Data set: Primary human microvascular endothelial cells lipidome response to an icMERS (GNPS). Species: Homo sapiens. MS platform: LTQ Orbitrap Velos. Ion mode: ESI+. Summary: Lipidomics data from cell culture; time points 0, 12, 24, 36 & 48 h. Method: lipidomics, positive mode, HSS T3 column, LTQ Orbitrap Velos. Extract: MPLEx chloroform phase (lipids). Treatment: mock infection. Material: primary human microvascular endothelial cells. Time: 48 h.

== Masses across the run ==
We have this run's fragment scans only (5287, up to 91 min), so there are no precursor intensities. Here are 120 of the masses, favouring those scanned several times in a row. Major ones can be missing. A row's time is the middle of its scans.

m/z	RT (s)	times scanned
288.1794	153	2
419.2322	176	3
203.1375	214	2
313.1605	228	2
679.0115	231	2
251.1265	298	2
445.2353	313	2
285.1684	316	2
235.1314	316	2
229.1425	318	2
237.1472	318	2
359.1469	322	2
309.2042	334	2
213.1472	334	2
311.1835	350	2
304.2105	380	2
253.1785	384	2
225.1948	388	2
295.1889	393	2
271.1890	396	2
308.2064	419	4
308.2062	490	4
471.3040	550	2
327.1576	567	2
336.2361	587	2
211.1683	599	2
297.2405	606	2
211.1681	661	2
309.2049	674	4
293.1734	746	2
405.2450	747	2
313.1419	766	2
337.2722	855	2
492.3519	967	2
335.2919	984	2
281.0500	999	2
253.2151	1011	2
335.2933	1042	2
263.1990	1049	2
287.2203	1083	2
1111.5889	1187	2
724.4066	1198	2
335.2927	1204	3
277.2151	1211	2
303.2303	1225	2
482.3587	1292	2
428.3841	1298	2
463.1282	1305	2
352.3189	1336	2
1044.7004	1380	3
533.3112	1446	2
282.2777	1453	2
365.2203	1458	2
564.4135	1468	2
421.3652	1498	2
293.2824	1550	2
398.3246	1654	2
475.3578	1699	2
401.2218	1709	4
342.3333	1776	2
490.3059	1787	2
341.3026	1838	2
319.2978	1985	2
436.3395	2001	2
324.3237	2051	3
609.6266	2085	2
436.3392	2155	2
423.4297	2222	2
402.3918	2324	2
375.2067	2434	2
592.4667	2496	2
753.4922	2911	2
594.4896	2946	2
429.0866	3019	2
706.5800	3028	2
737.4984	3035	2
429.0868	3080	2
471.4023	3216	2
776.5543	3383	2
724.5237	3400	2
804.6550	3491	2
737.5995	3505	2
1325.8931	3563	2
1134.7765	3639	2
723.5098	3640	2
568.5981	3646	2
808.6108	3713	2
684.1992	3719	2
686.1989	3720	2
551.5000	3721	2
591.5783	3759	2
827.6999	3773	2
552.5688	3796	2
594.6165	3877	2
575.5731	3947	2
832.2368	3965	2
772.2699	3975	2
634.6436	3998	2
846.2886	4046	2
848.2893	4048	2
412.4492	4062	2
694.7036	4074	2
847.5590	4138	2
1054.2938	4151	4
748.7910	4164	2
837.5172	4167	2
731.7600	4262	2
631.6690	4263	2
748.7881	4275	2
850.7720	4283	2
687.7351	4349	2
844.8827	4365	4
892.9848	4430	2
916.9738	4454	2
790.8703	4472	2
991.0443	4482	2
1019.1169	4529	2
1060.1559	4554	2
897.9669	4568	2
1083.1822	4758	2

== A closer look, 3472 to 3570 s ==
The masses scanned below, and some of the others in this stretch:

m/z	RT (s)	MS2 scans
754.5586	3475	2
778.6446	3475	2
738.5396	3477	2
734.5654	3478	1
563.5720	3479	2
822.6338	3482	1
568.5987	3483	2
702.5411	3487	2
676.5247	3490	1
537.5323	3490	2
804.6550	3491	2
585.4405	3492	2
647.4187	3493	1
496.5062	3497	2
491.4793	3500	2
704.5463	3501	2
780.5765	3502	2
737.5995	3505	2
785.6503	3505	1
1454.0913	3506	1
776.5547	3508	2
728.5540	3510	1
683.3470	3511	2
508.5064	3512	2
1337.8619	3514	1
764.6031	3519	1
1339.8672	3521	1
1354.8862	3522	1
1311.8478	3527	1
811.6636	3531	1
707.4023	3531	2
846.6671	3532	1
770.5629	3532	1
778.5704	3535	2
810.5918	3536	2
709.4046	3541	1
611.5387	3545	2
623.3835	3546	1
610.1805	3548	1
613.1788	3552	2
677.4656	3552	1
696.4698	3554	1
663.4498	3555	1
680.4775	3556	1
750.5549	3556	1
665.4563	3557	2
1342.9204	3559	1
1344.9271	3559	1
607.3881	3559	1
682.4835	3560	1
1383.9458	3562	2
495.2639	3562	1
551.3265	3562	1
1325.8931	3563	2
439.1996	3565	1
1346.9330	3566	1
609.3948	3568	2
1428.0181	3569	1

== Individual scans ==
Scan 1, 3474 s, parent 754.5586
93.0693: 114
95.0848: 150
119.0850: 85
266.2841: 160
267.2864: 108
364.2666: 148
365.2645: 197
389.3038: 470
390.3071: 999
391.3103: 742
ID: Small ions: 119.0850 C9H11+, 95.0848 C7H11+, 93.0693 C7H9+.

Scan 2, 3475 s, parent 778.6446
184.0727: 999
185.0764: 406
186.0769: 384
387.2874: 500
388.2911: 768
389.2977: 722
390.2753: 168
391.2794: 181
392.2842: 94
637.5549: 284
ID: No confident match or formula.

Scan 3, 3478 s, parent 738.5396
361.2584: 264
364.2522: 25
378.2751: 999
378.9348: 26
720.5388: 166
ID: Composition C42H77NO7P+; not identified further. Likely class: Glycerophospholipids.
Assigned peaks:
- m/z 378.2751 C19H41NO4P+

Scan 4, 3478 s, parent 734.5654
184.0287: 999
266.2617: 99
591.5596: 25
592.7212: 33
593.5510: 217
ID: Tentative composition C40H81NO8P+. This scan alone may not settle the call.
Assigned peaks:
- m/z 184.0287 C8H9O3P+•

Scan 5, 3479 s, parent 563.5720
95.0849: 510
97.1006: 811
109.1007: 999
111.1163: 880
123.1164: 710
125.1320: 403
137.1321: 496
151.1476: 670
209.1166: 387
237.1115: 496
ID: Ion C38H75O2+, likely [M+H]+ of C38H74O2; structure open.
Assigned peaks:
- m/z 151.1476 C11H19+
- m/z 137.1321 C10H17+
- m/z 125.1320 C9H17+
- m/z 123.1164 C9H15+
- m/z 111.1163 C8H15+
- m/z 109.1007 C8H13+
- m/z 97.1006 C7H13+
- m/z 95.0849 C7H11+

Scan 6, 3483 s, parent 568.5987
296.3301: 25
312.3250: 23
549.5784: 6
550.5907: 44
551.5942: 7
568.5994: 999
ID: Ion C37H78NO2+, likely [M+H]+ of C37H77NO2; structure open.
Structure candidates for C37H77NO2 [M+H]+, most likely first:
- 1-[2-hydroxyoctadecyl(methyl)amino]octadecan-2-ol, CCCCCCCCCCCCCCCCC(O)CN(C)CC(O)CCCCCCCCCCCCCCCC, p=0.41
- CCCCCCCCCCCCCCCCCC[N+](C)([O-])CC(O)CCCCCCCCCCCCCCCC (in silico), p=0.06
- not listed, p=0.53
Assigned peaks:
- m/z 568.5994 precursor
- m/z 550.5907 C37H76NO+ (loss of H2O)
- m/z 312.3250 C20H42NO+
- m/z 296.3301 C20H42N+

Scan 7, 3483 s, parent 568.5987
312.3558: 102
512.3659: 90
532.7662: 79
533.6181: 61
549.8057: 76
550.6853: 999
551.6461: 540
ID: Composition C37H78NO2+; not identified further. This scan alone may not settle the call.

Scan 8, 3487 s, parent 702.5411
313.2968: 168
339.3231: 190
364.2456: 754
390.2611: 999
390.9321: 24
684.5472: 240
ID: Tentative composition C39H77NO7P+. This scan alone may not settle the call.

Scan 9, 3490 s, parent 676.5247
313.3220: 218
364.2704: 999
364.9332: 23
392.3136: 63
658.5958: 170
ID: Composition C37H75NO7P+; not identified further. This scan alone may not settle the call.

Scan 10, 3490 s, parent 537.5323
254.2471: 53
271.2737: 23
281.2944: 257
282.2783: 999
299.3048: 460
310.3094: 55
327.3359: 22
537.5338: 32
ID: [M+H]+ of C34H68N2O2; a weak lead is N-[2-(hexadecanoylamino)ethyl]hexadecanamide, CCCCCCCCCCCCCCCC(=O)NCCNC(=O)CCCCCCCCCCCCCCC or something close to it. Likely class: Fatty Acyls.
Assigned peaks:
- m/z 537.5338 precursor
- m/z 310.3094 C20H40NO+
- m/z 299.3048 C18H39N2O+
- m/z 282.2783 C18H36NO+
- m/z 281.2944 C18H37N2+
- m/z 254.2471 C16H32NO+

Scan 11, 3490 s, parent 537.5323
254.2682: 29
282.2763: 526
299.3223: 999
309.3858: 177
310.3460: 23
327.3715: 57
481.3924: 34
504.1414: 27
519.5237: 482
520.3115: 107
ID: Composition C34H69N2O2+; not identified further. This scan alone may not settle the call. Some main peaks are unassigned, so the spectrum may be mixed.

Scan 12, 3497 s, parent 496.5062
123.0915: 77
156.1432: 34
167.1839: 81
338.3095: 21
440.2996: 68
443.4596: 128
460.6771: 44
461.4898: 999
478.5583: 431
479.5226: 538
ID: Tentative composition C32H66NO2+. This scan alone may not settle the call. Some main peaks are unassigned, so the spectrum may be mixed.

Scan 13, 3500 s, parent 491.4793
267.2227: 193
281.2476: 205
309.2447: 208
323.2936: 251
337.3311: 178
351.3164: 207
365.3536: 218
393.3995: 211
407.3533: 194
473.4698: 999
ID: Tentative composition C33H63O2+. This scan alone may not settle the call. Some main peaks are unassigned, so the spectrum may be mixed.

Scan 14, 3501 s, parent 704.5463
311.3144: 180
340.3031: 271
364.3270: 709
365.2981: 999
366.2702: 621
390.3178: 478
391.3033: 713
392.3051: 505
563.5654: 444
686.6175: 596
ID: Tentative composition C39H77NO7P+. What was isolated is the M+2 isotope of that ion.

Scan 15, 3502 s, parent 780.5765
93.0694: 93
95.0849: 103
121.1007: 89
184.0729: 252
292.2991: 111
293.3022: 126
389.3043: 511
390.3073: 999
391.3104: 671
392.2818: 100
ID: Small ions: 121.1007 C9H13+, 95.0849 C7H11+, 93.0694 C7H9+.

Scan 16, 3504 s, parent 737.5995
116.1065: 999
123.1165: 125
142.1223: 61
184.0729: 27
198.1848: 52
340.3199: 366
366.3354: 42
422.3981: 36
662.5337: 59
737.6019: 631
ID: Formula candidates: C43H81N2O7+ 0.83. Assuming C43H81N2O7+: peaks explained: 662.5337 C40H72NO6+, 366.3354 C23H44NO2+, 340.3199 C21H42NO2+, 198.1848 C12H24NO+, 142.1223 C8H16NO+, 123.1165 C9H15+, 116.1065 C6H14NO+.

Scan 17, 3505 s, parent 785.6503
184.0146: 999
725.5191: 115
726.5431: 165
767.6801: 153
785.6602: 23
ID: Likely the lipid SM 40:2;O2 (C45H89N2O6P, [M+H]+). This scan alone may not settle the call.
Assigned peaks:
- m/z 184.0146 C7H7NO3P+

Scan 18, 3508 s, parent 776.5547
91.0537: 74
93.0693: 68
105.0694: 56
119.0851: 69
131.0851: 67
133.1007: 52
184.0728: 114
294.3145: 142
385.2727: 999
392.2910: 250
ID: Composition C45H79NO7P+; not identified further. Likely class: Glycerophospholipids.
Assigned peaks:
- m/z 392.2910 C20H43NO4P+
- m/z 385.2727 C25H37O3+
- m/z 294.3145 C20H40N+
- m/z 184.0728 C5H15NO4P+
- m/z 133.1007 C10H13+
- m/z 131.0851 C10H11+
- m/z 119.0851 C9H11+
- m/z 105.0694 C8H9+
- m/z 93.0693 C7H9+
- m/z 91.0537 C7H7+

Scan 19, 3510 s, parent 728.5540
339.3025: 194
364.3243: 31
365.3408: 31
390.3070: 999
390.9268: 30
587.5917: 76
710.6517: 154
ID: Tentative composition C41H79NO7P+. This scan alone may not settle the call.

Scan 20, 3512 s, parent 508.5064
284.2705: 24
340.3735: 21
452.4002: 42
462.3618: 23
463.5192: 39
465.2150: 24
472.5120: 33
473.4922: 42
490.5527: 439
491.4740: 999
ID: Composition C33H66NO2+; not identified further. This scan alone may not settle the call.

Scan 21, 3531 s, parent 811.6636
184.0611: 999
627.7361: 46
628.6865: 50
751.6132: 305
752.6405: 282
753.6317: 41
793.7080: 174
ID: Tentative composition C47H92N2O6P+. This scan alone may not settle the call.

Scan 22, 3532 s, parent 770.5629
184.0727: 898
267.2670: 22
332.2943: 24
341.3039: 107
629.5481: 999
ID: Composition C43H81NO8P+; not identified further. Likely class: Glycerophospholipids.
Assigned peaks:
- m/z 629.5481 C41H73O4+ (loss of C2H8NO4P)
- m/z 341.3039 C21H41O3+
- m/z 184.0727 C5H15NO4P+

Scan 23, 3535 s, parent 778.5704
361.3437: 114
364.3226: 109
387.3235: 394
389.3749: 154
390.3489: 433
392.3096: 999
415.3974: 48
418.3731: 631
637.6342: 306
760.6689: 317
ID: Tentative composition C45H81NO7P+.

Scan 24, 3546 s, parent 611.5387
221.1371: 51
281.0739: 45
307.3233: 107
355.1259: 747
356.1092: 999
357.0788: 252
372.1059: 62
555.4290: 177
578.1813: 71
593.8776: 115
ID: Likely siloxane background ion. This scan alone may not settle the call.

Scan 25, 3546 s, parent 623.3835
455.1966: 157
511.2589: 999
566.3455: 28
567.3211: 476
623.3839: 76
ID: Losses from the precursor: C4H8 to 567.3211. Formula candidates: C28H55N4O11+ 0.09.

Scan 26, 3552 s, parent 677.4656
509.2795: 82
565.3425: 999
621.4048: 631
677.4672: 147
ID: Tentative composition C43H66O4P+.
Assigned peaks:
- m/z 677.4672 precursor
- m/z 621.4048 C39H58O4P+ (loss of C4H8)
- m/z 565.3425 C35H50O4P+ (loss of C8H16)
- m/z 509.2795 C31H42O4P+ (loss of C12H24)

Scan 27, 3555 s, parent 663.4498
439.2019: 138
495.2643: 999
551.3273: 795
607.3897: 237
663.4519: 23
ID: Likely Tris(2,4-di-tert-butylphenyl)phosphate, CC(C)(C)c1ccc(OP(=O)(Oc2ccc(C(C)(C)C)cc2C(C)(C)C)Oc2ccc(C(C)(C)C)cc2C(C)(C)C)c(C(C)(C)C)c1 or a close isomer (C42H63O4P, [M+H]+). Likely class: Organic phosphoric acids and derivatives.
Structure candidates for C42H63O4P [M+H]+, most likely first:
- Tris(2,4-di-tert-butylphenyl)phosphate, CC(C)(C)c1ccc(OP(=O)(Oc2ccc(C(C)(C)C)cc2C(C)(C)C)Oc2ccc(C(C)(C)C)cc2C(C)(C)C)c(C(C)(C)C)c1, p=0.40
- tris(3,5-ditert-butylphenyl) phosphate, CC(C)(C)c1cc(OP(=O)(Oc2cc(C(C)(C)C)cc(C(C)(C)C)c2)Oc2cc(C(C)(C)C)cc(C(C)(C)C)c2)cc(C(C)(C)C)c1, p=0.04
- not listed, p=0.56
Assigned peaks:
- m/z 663.4519 precursor
- m/z 607.3897 C38H56O4P+ (loss of C4H8)
- m/z 551.3273 C34H48O4P+ (loss of C8H16)
- m/z 495.2643 C30H40O4P+ (loss of C12H24)
- m/z 439.2019 C26H32O4P+

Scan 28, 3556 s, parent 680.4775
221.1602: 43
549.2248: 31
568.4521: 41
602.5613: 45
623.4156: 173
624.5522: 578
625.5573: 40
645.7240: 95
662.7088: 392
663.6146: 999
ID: Tentative composition C42H67NO4P+. Another ion of the same compound would help confirm this. Some main peaks are unassigned, so the spectrum may be mixed.

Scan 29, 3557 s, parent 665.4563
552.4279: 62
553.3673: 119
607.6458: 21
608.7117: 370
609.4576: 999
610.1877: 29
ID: Composition C42H64O4P+; not identified further. What was isolated is the M+2 isotope of that ion.

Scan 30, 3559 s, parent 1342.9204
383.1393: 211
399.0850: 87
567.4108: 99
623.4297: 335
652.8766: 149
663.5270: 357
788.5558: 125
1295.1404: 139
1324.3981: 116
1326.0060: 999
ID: Composition C84H130NO8P2+; not identified further. Another ion of the same compound would help confirm this. Some main peaks are unassigned, so the spectrum may be mixed.

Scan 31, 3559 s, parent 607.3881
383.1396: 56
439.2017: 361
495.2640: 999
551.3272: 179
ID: Ion C38H56O4P+, likely [M+H]+ of C38H55O4P; structure open. Likely class: Organic phosphoric acids and derivatives.
Structure candidates for C38H55O4P [M+H]+, most likely first:
- CC(C)(C)c1ccc(OP(=O)(Oc2ccc(C(C)(C)C)cc2C(C)(C)C)Oc2ccc(C(C)(C)C)cc2C(C)(C)C)cc1 (in silico), p=0.16
- (2-tert-butylphenyl) bis(2,4-ditert-butylphenyl) phosphate, CC(C)(C)c1ccc(OP(=O)(Oc2ccccc2C(C)(C)C)Oc2ccc(C(C)(C)C)cc2C(C)(C)C)c(C(C)(C)C)c1, p=0.04
- not listed, p=0.80
Assigned peaks:
- m/z 551.3272 C34H48O4P+ (loss of C4H8)
- m/z 495.2640 C30H40O4P+ (loss of C8H16)
- m/z 439.2017 C26H32O4P+ (loss of C12H24)
- m/z 383.1396 C22H24O4P+

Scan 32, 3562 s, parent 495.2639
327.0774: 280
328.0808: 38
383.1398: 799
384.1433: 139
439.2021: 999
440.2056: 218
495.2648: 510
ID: Composition C30H40O4P+; not identified further. Likely class: Organic phosphoric acids and derivatives.
Assigned peaks:
- m/z 495.2648 precursor
- m/z 439.2021 C26H32O4P+ (loss of C4H8)
- m/z 383.1398 C22H24O4P+ (loss of C8H16)
- m/z 327.0774 C18H16O4P+ (loss of C12H24)

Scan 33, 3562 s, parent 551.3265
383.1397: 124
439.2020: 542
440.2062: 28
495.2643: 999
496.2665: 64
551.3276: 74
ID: [M+H]+ of C34H47O4P; best candidate, uncertain: bis(2,4-ditert-butylphenyl) phenyl phosphate, CC(C)(C)c1ccc(OP(=O)(Oc2ccccc2)Oc2ccc(C(C)(C)C)cc2C(C)(C)C)c(C(C)(C)C)c1. Likely class: Organic phosphoric acids and derivatives.
Structure candidates for C34H47O4P [M+H]+, most likely first:
- bis(2,4-ditert-butylphenyl) phenyl phosphate, CC(C)(C)c1ccc(OP(=O)(Oc2ccccc2)Oc2ccc(C(C)(C)C)cc2C(C)(C)C)c(C(C)(C)C)c1, p=0.54
- not listed, p=0.46
Assigned peaks:
- m/z 551.3276 precursor
- m/z 495.2643 C30H40O4P+ (loss of C4H8)
- m/z 439.2020 C26H32O4P+ (loss of C8H16)
- m/z 383.1397 C22H24O4P+ (loss of C12H24)

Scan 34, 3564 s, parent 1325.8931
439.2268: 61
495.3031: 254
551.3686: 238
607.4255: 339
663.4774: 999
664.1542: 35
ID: Tentative composition C84H127O8P2+. Another ion of the same compound would help confirm this. Some main peaks are unassigned, so the spectrum may be mixed.

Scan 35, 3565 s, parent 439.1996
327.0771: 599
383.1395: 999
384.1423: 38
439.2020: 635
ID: Ion C26H32O4P+, likely [M+H]+ of C26H31O4P; structure open.
Assigned peaks:
- m/z 439.2020 precursor
- m/z 383.1395 C22H24O4P+ (loss of C4H8)
- m/z 327.0771 C18H16O4P+ (loss of C8H16)

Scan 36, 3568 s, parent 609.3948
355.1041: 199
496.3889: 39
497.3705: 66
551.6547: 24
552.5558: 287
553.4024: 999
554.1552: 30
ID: Tentative composition C38H56O4P+. What was isolated is the M+2 isotope of that ion.

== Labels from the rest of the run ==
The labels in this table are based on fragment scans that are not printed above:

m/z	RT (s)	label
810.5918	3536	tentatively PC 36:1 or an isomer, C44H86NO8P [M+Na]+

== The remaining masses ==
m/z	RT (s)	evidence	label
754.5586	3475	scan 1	not assigned
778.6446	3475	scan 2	not assigned
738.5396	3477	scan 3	C42H77NO7P+
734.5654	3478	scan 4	tentatively C40H81NO8P+
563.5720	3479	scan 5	probably C38H74O2 [M+H]+
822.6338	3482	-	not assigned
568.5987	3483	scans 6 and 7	probably C37H77NO2 [M+H]+
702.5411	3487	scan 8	tentatively C39H77NO7P+
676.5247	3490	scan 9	probably C37H75NO7P+
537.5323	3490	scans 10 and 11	tentatively N-[2-(hexadecanoylamino)ethyl]hexadecanamide or an isomer, C34H68N2O2 [M+H]+, usually a lab contaminant
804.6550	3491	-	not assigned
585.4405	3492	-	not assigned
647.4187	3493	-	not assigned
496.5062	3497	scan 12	tentatively C32H66NO2+ (the spectrum may be mixed)
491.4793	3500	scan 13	tentatively C33H63O2+ (the spectrum may be mixed)
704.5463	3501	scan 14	perhaps an isotope peak of C39H77NO7P+
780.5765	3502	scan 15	not assigned
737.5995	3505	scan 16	not assigned
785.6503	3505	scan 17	likely SM 40:2;O2, C45H89N2O6P [M+H]+
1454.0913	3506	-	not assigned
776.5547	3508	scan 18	C45H79NO7P+
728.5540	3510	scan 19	tentatively C41H79NO7P+
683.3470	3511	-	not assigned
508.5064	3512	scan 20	probably C33H66NO2+
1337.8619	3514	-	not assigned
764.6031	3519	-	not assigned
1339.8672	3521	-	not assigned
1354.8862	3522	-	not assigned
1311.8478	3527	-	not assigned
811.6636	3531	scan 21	tentatively C47H92N2O6P+
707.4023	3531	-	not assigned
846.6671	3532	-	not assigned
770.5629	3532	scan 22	C43H81NO8P+
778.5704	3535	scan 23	tentatively C45H81NO7P+
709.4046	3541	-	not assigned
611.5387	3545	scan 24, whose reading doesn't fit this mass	not assigned
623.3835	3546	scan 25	not assigned
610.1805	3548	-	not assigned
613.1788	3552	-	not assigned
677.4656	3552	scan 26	tentatively C43H66O4P+
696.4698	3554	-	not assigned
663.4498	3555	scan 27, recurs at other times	likely Tris(2,4-di-tert-butylphenyl)phosphate or an isomer, C42H63O4P [M+H]+, usually a lab contaminant (perhaps background, or a peak's tail)
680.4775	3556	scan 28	tentatively C42H67NO4P+ (the spectrum may be mixed)
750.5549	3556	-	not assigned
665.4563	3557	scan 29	perhaps an isotope peak of C42H64O4P+
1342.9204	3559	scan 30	probably C84H130NO8P2+ (the spectrum may be mixed)
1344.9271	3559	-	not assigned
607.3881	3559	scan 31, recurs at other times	probably C38H55O4P [M+H]+ (perhaps background, or a peak's tail)
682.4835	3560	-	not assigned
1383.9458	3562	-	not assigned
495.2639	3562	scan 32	C30H40O4P+
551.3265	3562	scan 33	tentatively bis(2,4-ditert-butylphenyl) phenyl phosphate, C34H47O4P [M+H]+, usually a lab contaminant
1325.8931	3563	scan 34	tentatively C84H127O8P2+ (the spectrum may be mixed)
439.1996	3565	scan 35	probably C26H31O4P [M+H]+
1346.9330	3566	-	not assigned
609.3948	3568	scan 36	perhaps an isotope peak of C38H56O4P+
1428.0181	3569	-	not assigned